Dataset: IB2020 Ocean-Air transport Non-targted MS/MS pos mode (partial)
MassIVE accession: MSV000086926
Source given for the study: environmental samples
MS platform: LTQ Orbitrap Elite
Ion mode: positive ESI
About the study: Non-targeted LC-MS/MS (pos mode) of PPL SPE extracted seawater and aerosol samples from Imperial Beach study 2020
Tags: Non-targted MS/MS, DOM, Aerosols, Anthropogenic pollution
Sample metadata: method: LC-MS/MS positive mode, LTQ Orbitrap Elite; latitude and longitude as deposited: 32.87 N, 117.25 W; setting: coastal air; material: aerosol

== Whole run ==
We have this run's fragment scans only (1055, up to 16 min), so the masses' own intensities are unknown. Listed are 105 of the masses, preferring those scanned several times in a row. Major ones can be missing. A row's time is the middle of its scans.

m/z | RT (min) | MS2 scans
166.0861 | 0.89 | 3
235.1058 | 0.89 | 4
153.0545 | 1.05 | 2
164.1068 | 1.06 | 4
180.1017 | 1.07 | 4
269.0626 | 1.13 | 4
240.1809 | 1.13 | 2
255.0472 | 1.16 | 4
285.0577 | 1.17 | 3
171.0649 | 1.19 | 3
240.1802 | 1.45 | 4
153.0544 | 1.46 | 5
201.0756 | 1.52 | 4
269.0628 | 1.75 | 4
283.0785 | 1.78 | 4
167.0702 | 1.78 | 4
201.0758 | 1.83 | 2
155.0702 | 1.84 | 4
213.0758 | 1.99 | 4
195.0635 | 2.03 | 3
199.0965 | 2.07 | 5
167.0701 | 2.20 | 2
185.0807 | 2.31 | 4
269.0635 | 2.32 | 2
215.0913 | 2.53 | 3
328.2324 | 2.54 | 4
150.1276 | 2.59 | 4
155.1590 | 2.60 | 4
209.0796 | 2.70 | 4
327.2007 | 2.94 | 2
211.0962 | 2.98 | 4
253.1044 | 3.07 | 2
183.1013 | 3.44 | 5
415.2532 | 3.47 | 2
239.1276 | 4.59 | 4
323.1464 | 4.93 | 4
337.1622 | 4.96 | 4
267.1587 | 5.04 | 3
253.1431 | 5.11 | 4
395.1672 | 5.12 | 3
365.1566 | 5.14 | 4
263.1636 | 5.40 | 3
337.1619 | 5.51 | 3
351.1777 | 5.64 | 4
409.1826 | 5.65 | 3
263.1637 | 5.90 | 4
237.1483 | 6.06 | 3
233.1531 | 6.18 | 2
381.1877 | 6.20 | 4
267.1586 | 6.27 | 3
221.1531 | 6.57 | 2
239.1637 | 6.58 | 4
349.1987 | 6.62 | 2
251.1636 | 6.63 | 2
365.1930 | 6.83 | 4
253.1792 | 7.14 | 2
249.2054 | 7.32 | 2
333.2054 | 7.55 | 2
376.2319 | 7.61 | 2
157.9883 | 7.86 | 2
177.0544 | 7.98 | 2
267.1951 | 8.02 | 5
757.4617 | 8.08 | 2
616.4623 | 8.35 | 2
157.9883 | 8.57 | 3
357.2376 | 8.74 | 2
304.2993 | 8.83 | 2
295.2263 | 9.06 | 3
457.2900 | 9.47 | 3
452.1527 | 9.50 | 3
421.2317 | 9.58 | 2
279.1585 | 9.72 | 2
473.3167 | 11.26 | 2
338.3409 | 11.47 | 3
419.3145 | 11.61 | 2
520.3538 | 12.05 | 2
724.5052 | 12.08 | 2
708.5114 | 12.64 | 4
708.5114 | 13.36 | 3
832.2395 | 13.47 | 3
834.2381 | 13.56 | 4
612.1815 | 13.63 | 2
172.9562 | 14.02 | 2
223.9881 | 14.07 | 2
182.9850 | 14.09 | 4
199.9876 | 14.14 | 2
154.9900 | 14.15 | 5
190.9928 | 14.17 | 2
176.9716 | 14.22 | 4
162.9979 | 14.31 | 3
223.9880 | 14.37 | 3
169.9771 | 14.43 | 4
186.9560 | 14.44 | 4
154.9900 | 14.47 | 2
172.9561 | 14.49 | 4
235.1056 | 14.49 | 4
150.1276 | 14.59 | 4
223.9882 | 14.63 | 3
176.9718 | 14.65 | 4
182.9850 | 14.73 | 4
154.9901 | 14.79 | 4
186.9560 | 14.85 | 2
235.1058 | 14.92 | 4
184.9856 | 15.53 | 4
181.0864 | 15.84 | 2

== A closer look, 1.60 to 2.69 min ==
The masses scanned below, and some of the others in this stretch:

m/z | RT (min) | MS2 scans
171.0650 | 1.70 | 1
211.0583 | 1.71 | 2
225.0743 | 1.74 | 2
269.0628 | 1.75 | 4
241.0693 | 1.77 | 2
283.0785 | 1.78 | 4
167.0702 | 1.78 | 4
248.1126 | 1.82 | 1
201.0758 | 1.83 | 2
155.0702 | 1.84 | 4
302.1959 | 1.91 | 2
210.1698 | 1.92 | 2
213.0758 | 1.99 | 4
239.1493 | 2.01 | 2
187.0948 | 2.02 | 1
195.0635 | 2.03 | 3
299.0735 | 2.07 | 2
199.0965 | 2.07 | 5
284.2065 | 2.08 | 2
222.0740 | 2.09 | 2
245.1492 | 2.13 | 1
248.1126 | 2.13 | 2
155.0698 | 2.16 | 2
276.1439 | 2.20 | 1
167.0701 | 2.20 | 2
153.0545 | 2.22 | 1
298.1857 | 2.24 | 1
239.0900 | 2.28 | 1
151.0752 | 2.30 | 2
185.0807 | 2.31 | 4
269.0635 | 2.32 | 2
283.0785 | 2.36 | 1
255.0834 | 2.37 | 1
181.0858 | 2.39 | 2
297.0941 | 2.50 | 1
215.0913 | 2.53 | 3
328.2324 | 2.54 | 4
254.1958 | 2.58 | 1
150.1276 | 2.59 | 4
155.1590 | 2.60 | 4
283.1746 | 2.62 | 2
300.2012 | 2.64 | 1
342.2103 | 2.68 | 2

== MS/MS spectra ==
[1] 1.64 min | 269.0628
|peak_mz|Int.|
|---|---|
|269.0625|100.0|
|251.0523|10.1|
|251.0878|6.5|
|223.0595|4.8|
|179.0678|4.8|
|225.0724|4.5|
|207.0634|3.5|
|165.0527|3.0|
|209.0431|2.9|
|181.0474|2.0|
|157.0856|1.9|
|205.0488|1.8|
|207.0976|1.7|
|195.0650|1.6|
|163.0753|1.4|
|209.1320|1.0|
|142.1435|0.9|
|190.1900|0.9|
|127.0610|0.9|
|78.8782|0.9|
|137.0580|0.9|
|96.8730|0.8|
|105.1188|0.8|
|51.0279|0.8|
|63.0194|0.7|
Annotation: Ion C10H14NaO7+, likely [M+Na]+ of C10H14O7; structure open. Estimated probability 0.80.
Peak formulas, by exact mass:
m/z 157.0856 C8H13O3+
m/z 179.0678 C8H12NaO3+
m/z 181.0474 C7H10NaO4+
m/z 195.0650 C10H11O4+
m/z 209.0431 C10H9O5+
m/z 225.0724 C9H14NaO5+
m/z 251.0523 C10H12NaO6+
m/z 269.0625 C10H14NaO7+ precursor

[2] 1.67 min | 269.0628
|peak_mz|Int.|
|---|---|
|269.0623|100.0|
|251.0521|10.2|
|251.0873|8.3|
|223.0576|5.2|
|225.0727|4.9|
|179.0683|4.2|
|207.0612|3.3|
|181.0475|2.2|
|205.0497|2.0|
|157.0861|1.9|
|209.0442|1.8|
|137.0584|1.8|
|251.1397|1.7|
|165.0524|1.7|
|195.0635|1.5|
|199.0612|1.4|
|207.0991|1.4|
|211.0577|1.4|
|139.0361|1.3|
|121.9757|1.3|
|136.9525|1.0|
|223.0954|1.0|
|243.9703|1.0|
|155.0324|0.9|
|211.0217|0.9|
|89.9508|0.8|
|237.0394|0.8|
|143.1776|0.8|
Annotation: Ion C10H14NaO7+, likely [M+Na]+ of C10H14O7; structure open. Estimated probability 0.81.
Peak formulas, by exact mass:
m/z 137.0584 C8H9O2+
m/z 139.0361 C5H8NaO3+
m/z 157.0861 C8H13O3+
m/z 165.0524 C7H10NaO3+
m/z 181.0475 C7H10NaO4+
m/z 207.0612 C9H12NaO4+
m/z 209.0442 C10H9O5+
m/z 211.0577 C8H12NaO5+
m/z 223.0576 C9H12NaO5+
m/z 225.0727 C9H14NaO5+
m/z 251.0521 C10H12NaO6+
m/z 269.0623 C10H14NaO7+ precursor

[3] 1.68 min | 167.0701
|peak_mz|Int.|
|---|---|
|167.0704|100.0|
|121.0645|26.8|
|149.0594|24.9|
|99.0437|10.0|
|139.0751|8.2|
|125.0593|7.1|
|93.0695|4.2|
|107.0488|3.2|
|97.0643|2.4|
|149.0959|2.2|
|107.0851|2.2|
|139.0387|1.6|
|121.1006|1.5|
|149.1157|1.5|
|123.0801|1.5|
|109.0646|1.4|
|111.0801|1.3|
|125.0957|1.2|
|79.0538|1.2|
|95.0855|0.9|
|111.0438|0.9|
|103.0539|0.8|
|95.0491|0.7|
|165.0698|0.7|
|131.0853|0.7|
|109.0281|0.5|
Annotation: Level 3: related to the [M+H-H2O]+ ion of 3,4-dihydroxyphenylglycol, OCC(O)c1ccc(O)c(O)c1, with +CH2 (+14.0157 Da). Ion formula C9H11O3+. Probably one more CH2 (methylated form or homolog); the site is not known. Treat the relationship as a lead only.
Peak formulas, by exact mass:
m/z 79.0538 C6H7+
m/z 93.0695 C7H9+
m/z 95.0491 C6H7O+
m/z 95.0855 C7H11+
m/z 97.0643 C6H9O+
m/z 107.0488 C7H7O+
m/z 109.0281 C6H5O2+
m/z 109.0646 C7H9O+
m/z 111.0438 C6H7O2+
m/z 111.0801 C7H11O+
m/z 121.0645 C8H9O+
m/z 125.0593 C7H9O2+
m/z 139.0387 C7H7O3+
m/z 139.0751 C8H11O2+
m/z 149.0594 C9H9O2+
m/z 167.0704 C9H11O3+ precursor

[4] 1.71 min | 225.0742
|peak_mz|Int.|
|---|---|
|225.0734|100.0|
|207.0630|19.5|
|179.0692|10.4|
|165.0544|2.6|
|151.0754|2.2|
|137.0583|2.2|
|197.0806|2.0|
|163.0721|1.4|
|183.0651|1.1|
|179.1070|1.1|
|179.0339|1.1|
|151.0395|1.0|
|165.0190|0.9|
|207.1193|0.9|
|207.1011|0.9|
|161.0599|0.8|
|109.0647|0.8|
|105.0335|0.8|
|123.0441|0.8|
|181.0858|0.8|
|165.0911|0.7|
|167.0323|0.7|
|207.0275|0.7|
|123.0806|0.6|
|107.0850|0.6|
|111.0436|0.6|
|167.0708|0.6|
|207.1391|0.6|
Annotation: Losses from the precursor: H2O to 207.0630, CH2O2 to 179.0692. By mass alone: 151.0754 C9H11O2+.

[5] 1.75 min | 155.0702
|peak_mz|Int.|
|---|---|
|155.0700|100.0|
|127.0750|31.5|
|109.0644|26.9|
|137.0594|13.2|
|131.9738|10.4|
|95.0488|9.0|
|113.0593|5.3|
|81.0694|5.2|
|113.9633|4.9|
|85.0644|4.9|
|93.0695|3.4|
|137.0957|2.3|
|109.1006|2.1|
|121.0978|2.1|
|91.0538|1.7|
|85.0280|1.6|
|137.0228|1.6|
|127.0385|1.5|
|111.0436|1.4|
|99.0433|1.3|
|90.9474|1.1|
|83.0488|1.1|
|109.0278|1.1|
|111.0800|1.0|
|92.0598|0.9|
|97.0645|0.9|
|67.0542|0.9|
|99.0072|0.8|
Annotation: The ion is C8H11O3+. Estimated probability 0.99.
Peak formulas, by exact mass:
m/z 81.0694 C6H9+
m/z 85.0280 C4H5O2+
m/z 85.0644 C5H9O+
m/z 91.0538 C7H7+
m/z 93.0695 C7H9+
m/z 95.0488 C6H7O+
m/z 99.0433 C5H7O2+
m/z 109.0644 C7H9O+
m/z 111.0436 C6H7O2+
m/z 113.0593 C6H9O2+
m/z 127.0385 C6H7O3+
m/z 127.0750 C7H11O2+
m/z 137.0594 C8H9O2+
m/z 155.0700 C8H11O3+ precursor

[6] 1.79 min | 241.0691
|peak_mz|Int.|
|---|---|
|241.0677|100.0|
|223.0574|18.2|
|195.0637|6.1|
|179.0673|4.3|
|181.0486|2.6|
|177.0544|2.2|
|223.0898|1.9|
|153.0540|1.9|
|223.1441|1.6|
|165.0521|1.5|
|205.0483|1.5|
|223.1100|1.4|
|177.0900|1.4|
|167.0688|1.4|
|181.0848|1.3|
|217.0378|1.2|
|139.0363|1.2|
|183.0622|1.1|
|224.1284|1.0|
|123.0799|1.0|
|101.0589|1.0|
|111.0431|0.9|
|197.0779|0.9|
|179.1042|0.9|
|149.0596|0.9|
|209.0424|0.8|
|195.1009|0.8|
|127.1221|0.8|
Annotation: Candidate ion formulas, none certain: C5H14N4O5P+ 0.35. Losses from the precursor: H2O to 223.0574, CH2O2 to 195.0637, C2H4O2 to 181.0486. By mass alone: 153.0540 C8H9O3+, 123.0799 C8H11O+.

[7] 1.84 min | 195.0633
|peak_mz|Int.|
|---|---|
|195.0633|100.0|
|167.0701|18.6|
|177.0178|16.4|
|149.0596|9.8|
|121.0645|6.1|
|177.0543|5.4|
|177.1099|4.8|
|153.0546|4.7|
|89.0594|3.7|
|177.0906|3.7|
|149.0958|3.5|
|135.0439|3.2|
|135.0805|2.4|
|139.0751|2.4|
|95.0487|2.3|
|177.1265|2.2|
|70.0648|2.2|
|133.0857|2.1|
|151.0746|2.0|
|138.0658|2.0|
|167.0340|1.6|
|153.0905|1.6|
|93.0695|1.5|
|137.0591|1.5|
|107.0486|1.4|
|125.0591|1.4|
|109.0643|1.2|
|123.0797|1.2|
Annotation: By mass alone: 167.0701 C9H11O3+, 153.0546 C8H9O3+, 139.0751 C8H11O2+, 138.0658 C6H8N3O+, 125.0591 C7H9O2+, 123.0797 C8H11O+, 121.0645 C8H9O+, 109.0643 C7H9O+, 107.0486 C7H7O+, 95.0487 C6H7O+, 93.0695 C7H9+, 89.0594 C4H9O2+. Commonly read as 89.0594 (polyethylene glycol unit), though other structures fit.

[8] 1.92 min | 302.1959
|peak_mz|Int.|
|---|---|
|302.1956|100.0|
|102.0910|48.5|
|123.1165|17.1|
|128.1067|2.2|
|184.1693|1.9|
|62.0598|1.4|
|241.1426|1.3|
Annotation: Ion C15H28NO5+, likely [M+H]+ of C15H27NO5; structure open. Estimated probability 0.98.
Peak formulas, by exact mass:
m/z 102.0910 C5H12NO+
m/z 123.1165 C9H15+
m/z 128.1067 C7H14NO+
m/z 302.1956 C15H28NO5+ precursor
Candidates for C15H27NO5 [M+H]+, with the chance of each:
CC1(C)CC(OC(=O)CCC(=O)O)CC(C)(C)N1CCO 62%
CC1(C)CC(O)CC(C)(C)N1CCOC(=O)CCC(=O)O 5%
CCON1C(C)(C)CC(OC(=O)CCC(=O)O)CC1(C)C 4%
CC(O)N1C(C)(C)CC(OC(=O)CCC(=O)O)CC1(C)C 3%
none of these 26%

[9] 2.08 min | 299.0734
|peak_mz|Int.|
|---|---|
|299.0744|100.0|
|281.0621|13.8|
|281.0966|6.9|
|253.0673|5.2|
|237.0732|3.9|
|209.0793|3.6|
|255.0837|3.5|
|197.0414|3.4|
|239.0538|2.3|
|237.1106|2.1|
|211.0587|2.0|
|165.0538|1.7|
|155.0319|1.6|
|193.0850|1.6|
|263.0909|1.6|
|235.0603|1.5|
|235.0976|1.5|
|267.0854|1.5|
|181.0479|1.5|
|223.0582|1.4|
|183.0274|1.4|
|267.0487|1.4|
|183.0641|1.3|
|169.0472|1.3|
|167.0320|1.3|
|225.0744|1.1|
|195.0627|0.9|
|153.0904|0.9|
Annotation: Ion C11H16NaO8+, likely [M+Na]+ of C11H16O8; structure open. Estimated probability 0.96.
Peak formulas, by exact mass:
m/z 153.0904 C9H13O2+
m/z 155.0319 C5H8NaO4+
m/z 165.0538 C9H9O3+
m/z 169.0472 C6H10NaO4+
m/z 183.0274 C8H7O5+
m/z 183.0641 C9H11O4+
m/z 195.0627 C8H12NaO4+
m/z 197.0414 C7H10NaO5+
m/z 211.0587 C10H11O5+
m/z 225.0744 C11H13O5+
m/z 237.0732 C10H14NaO5+
m/z 239.0538 C11H11O6+
m/z 253.0673 C10H14NaO6+
m/z 255.0837 C10H16NaO6+
m/z 281.0621 C11H14NaO7+
m/z 299.0744 C11H16NaO8+ precursor

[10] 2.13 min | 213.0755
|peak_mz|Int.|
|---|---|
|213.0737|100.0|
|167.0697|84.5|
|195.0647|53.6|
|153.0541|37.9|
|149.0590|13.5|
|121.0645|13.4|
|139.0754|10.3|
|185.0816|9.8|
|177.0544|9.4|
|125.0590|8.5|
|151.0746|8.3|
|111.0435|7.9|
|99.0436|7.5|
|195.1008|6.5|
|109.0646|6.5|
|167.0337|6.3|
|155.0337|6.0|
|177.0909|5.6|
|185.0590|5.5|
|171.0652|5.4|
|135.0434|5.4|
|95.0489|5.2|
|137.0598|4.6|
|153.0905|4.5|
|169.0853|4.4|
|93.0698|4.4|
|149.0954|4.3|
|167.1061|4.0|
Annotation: The ion is C10H13O5+. Estimated probability 1.00.
Peak formulas, by exact mass:
m/z 93.0698 C7H9+
m/z 95.0489 C6H7O+
m/z 99.0436 C5H7O2+
m/z 109.0646 C7H9O+
m/z 111.0435 C6H7O2+
m/z 121.0645 C8H9O+
m/z 125.0590 C7H9O2+
m/z 135.0434 C8H7O2+
m/z 137.0598 C8H9O2+
m/z 139.0754 C8H11O2+
m/z 149.0590 C9H9O2+
m/z 151.0746 C9H11O2+
m/z 153.0541 C8H9O3+
m/z 155.0337 C7H7O4+
m/z 167.0337 C8H7O4+
m/z 167.0697 C9H11O3+
m/z 169.0853 C9H13O3+
m/z 171.0652 C8H11O4+
m/z 177.0544 C10H9O3+
m/z 195.0647 C10H11O4+
m/z 213.0737 C10H13O5+ precursor

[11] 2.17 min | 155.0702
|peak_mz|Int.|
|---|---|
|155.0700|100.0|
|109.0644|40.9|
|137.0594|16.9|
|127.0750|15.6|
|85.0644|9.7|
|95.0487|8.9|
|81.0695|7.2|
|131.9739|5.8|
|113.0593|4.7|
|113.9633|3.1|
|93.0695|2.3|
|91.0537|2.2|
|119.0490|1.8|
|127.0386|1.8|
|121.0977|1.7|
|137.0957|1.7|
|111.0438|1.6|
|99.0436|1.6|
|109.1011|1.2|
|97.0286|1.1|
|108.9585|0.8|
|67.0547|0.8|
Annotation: The ion is C8H11O3+. Estimated probability 0.99.
Peak formulas, by exact mass:
m/z 81.0695 C6H9+
m/z 85.0644 C5H9O+
m/z 91.0537 C7H7+
m/z 93.0695 C7H9+
m/z 95.0487 C6H7O+
m/z 109.0644 C7H9O+
m/z 111.0438 C6H7O2+
m/z 113.0593 C6H9O2+
m/z 119.0490 C8H7O+
m/z 127.0386 C6H7O3+
m/z 127.0750 C7H11O2+
m/z 137.0594 C8H9O2+
m/z 155.0700 C8H11O3+ precursor

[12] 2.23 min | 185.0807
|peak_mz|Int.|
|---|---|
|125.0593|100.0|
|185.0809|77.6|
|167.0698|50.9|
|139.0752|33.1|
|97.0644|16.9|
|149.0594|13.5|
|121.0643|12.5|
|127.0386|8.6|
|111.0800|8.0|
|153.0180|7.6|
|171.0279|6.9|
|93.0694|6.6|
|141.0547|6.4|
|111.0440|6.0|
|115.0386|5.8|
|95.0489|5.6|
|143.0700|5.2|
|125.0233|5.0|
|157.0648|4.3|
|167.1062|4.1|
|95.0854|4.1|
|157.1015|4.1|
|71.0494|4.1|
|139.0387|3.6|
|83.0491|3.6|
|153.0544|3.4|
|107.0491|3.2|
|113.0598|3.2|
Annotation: Ion C9H13O4+, likely [M+H]+ of C9H12O4; structure open. Estimated probability 0.81.
Peak formulas, by exact mass:
m/z 71.0494 C4H7O+
m/z 93.0694 C7H9+
m/z 95.0489 C6H7O+
m/z 95.0854 C7H11+
m/z 97.0644 C6H9O+
m/z 111.0440 C6H7O2+
m/z 111.0800 C7H11O+
m/z 115.0386 C5H7O3+
m/z 121.0643 C8H9O+
m/z 125.0233 C6H5O3+
m/z 125.0593 C7H9O2+
m/z 127.0386 C6H7O3+
m/z 139.0752 C8H11O2+
m/z 141.0547 C7H9O3+
m/z 143.0700 C7H11O3+
m/z 149.0594 C9H9O2+
m/z 167.0698 C9H11O3+
m/z 185.0809 C9H13O4+ precursor

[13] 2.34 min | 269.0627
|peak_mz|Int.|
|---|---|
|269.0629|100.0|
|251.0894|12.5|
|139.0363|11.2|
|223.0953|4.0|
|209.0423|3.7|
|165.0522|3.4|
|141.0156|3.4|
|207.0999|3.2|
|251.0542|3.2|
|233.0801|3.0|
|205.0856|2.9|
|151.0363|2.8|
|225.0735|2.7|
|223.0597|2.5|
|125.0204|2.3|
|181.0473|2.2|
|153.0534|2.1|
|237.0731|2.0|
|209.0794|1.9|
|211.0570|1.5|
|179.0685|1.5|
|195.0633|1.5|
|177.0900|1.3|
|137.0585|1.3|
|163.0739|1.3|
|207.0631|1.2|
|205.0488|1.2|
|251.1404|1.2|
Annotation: Ion C10H14NaO7+, likely [M+Na]+ of C10H14O7; structure open.

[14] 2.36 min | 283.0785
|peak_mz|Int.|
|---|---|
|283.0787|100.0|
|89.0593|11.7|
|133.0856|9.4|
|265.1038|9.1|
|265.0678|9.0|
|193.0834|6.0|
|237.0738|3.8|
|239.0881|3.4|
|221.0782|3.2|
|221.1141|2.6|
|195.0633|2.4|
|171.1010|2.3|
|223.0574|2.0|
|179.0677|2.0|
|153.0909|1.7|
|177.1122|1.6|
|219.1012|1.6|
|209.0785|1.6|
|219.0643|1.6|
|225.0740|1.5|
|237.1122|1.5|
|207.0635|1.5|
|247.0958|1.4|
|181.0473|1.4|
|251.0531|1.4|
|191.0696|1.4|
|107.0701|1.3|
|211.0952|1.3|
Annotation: Ion C11H16NaO7+, likely [M+Na]+ of C11H16O7; structure open. Estimated probability 0.79.
Peak formulas, by exact mass:
m/z 89.0593 C4H9O2+
m/z 107.0701 C4H11O3+
m/z 133.0856 C6H13O3+
m/z 153.0909 C9H13O2+
m/z 171.1010 C9H15O3+
m/z 179.0677 C8H12NaO3+
m/z 181.0473 C7H10NaO4+
m/z 191.0696 C11H11O3+
m/z 193.0834 C9H14NaO3+
m/z 209.0785 C9H14NaO4+
m/z 221.0782 C10H14NaO4+
m/z 223.0574 C9H12NaO5+
m/z 239.0881 C10H16NaO5+
m/z 265.0678 C11H14NaO6+
m/z 283.0787 C11H16NaO7+ precursor

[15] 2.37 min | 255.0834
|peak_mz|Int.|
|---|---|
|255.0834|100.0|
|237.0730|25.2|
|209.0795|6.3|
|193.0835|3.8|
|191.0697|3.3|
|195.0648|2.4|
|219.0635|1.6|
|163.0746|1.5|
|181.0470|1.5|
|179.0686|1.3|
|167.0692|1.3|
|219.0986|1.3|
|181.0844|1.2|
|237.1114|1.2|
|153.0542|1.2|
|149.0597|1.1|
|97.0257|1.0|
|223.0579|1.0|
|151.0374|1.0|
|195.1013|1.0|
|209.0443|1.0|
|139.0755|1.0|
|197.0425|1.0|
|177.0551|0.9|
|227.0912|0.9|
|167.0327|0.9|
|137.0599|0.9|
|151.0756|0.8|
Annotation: Ion formula probably C10H16NaO6+. This ion alone may not settle the call. Estimated probability 0.79.
Peak formulas, by exact mass:
m/z 97.0257 C3H6NaO2+
m/z 149.0597 C9H9O2+
m/z 153.0542 C8H9O3+
m/z 163.0746 C10H11O2+
m/z 167.0692 C9H11O3+
m/z 181.0470 C7H10NaO4+
m/z 181.0844 C10H13O3+
m/z 193.0835 C9H14NaO3+
m/z 195.0648 C10H11O4+
m/z 223.0579 C9H12NaO5+
m/z 237.0730 C10H14NaO5+
m/z 255.0834 C10H16NaO6+ precursor

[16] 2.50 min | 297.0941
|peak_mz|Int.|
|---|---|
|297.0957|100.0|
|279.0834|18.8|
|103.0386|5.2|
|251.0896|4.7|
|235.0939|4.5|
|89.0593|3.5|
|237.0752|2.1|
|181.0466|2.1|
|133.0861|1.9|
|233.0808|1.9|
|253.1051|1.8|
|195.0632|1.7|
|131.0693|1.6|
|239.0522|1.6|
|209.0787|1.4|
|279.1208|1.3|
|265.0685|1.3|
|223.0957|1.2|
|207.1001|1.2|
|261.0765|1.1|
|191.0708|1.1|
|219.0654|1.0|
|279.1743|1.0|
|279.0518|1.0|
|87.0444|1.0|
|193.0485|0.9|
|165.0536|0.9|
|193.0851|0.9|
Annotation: Candidate ion formulas, none certain: C12H18NaO7+ 0.75. The first would be C12H18O7 as [M+Na]+. Under C12H18NaO7+: peaks explained: 279.0834 C12H16NaO6+, 239.0522 C9H12NaO6+, 237.0752 C12H13O5+, 235.0939 C11H16NaO4+, 223.0957 C12H15O4+, 219.0654 C12H11O4+, 209.0787 C9H14NaO4+, 193.0851 C11H13O3+, 193.0485 C10H9O4+, 181.0466 C7H10NaO4+, 165.0536 C9H9O3+, 133.0861 C6H13O3+, 131.0693 C6H11O3+, 103.0386 C4H7O3+, 89.0593 C4H9O2+, 87.0444 C4H7O2+. Losses from the precursor: H2O to 279.0834, CH2O2 to 251.0896.

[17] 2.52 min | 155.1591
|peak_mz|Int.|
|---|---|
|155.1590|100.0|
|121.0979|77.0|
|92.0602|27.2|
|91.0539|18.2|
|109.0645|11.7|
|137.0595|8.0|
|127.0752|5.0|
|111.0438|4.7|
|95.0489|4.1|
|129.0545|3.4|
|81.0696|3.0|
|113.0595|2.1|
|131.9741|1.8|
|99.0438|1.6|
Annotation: Not annotated.

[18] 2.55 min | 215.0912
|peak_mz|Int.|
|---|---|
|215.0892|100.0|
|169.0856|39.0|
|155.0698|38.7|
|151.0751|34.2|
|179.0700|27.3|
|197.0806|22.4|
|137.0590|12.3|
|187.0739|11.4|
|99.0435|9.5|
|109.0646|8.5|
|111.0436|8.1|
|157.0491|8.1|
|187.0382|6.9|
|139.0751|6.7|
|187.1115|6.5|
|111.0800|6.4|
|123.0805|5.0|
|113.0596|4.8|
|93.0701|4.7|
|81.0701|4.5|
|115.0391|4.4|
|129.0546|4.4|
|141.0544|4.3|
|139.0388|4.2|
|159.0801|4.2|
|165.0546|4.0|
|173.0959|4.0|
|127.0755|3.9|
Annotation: Ion C10H15O5+, likely [M+H]+ of C10H14O5; structure open. Estimated probability 0.79.
Peak formulas, by exact mass:
m/z 81.0701 C6H9+
m/z 93.0701 C7H9+
m/z 99.0435 C5H7O2+
m/z 109.0646 C7H9O+
m/z 111.0436 C6H7O2+
m/z 111.0800 C7H11O+
m/z 113.0596 C6H9O2+
m/z 115.0391 C5H7O3+
m/z 123.0805 C8H11O+
m/z 127.0755 C7H11O2+
m/z 129.0546 C6H9O3+
m/z 137.0590 C8H9O2+
m/z 139.0388 C7H7O3+
m/z 139.0751 C8H11O2+
m/z 141.0544 C7H9O3+
m/z 151.0751 C9H11O2+
m/z 155.0698 C8H11O3+
m/z 157.0491 C7H9O4+
m/z 165.0546 C9H9O3+
m/z 169.0856 C9H13O3+
m/z 179.0700 C10H11O3+
m/z 197.0806 C10H13O4+
m/z 215.0892 C10H15O5+ precursor

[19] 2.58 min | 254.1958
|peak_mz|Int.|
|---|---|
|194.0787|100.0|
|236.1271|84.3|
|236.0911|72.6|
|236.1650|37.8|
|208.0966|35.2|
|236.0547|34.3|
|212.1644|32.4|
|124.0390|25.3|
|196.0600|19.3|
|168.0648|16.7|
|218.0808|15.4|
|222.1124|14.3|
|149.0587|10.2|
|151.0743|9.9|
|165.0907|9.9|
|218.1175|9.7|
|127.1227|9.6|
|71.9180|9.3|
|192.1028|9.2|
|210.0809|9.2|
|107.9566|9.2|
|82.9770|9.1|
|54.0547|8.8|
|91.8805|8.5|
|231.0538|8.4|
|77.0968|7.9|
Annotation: Ion formula probably C11H28NO5+. This scan alone may not settle the call.

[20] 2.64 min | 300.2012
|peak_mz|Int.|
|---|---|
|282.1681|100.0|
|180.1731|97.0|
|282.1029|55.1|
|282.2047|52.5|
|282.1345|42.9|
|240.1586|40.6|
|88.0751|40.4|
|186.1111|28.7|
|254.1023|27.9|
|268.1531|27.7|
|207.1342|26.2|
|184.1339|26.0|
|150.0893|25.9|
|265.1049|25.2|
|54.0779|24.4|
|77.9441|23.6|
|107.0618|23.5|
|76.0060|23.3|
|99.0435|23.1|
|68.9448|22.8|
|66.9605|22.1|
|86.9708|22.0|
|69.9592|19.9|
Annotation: Ion formula probably C12H30NO7+. This scan alone may not settle the call.

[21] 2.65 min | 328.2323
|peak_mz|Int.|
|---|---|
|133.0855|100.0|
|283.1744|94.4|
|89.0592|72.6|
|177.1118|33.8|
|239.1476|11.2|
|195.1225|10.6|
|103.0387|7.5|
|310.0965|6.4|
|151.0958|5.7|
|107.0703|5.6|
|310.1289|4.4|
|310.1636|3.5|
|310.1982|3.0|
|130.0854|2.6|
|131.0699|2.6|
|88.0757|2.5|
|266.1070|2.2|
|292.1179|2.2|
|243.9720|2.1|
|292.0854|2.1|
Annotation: Ion C14H34NO7+, likely [M+NH4]+ of C14H30O7; structure open. Estimated probability 0.88. Class: Organooxygen compounds.
Peak formulas, by exact mass:
m/z 89.0592 C4H9O2+
m/z 103.0387 C4H7O3+
m/z 107.0703 C4H11O3+
m/z 133.0855 C6H13O3+
m/z 151.0958 C6H15O4+
m/z 177.1118 C8H17O4+
m/z 195.1225 C8H19O5+
m/z 239.1476 C10H23O6+
m/z 283.1744 C12H27O7+
Candidates for C14H30O7 [M+NH4]+, with the chance of each:
CCOCCOCCOCCOCCOCCOCCO 61%
none of these 39%

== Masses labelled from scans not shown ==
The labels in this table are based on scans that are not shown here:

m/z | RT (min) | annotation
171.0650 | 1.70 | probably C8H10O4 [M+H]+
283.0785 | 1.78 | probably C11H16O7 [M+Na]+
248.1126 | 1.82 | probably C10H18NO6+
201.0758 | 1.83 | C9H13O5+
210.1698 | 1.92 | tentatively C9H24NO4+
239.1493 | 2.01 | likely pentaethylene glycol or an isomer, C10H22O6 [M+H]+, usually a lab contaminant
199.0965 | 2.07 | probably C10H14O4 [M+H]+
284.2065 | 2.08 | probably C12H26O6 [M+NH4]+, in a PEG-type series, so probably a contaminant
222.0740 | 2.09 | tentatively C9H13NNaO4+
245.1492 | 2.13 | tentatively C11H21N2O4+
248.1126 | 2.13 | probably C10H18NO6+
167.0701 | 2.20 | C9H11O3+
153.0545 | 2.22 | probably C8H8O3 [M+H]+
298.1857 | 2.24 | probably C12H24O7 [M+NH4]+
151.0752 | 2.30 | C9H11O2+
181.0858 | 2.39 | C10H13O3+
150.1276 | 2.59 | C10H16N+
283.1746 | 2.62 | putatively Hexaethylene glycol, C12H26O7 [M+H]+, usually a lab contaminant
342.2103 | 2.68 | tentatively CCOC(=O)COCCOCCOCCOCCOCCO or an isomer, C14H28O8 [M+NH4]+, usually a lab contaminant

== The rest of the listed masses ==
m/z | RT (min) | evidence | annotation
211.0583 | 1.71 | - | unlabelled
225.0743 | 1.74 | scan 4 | unlabelled
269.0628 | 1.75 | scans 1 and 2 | probably C10H14O7 [M+Na]+
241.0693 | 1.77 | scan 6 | unlabelled
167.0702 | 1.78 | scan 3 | C9H11O3+
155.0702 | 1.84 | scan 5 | C8H11O3+
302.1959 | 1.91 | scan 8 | probably C15H27NO5 [M+H]+
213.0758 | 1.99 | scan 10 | C10H13O5+
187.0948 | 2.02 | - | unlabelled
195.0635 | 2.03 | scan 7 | unlabelled
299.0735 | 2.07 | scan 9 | probably C11H16O8 [M+Na]+
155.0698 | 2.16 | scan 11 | C8H11O3+
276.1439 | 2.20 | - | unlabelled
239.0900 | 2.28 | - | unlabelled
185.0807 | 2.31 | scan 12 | probably C9H12O4 [M+H]+
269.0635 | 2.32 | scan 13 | probably C10H14O7 [M+Na]+
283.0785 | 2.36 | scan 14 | probably C11H16O7 [M+Na]+
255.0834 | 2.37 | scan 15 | tentatively C10H16NaO6+
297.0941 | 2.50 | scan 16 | unlabelled
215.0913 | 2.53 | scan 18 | probably C10H14O5 [M+H]+
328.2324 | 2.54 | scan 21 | probably C14H30O7 [M+NH4]+, in a PEG-type series, so probably a contaminant
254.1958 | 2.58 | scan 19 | tentatively C11H28NO5+
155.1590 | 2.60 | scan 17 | unlabelled
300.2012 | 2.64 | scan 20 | tentatively C12H30NO7+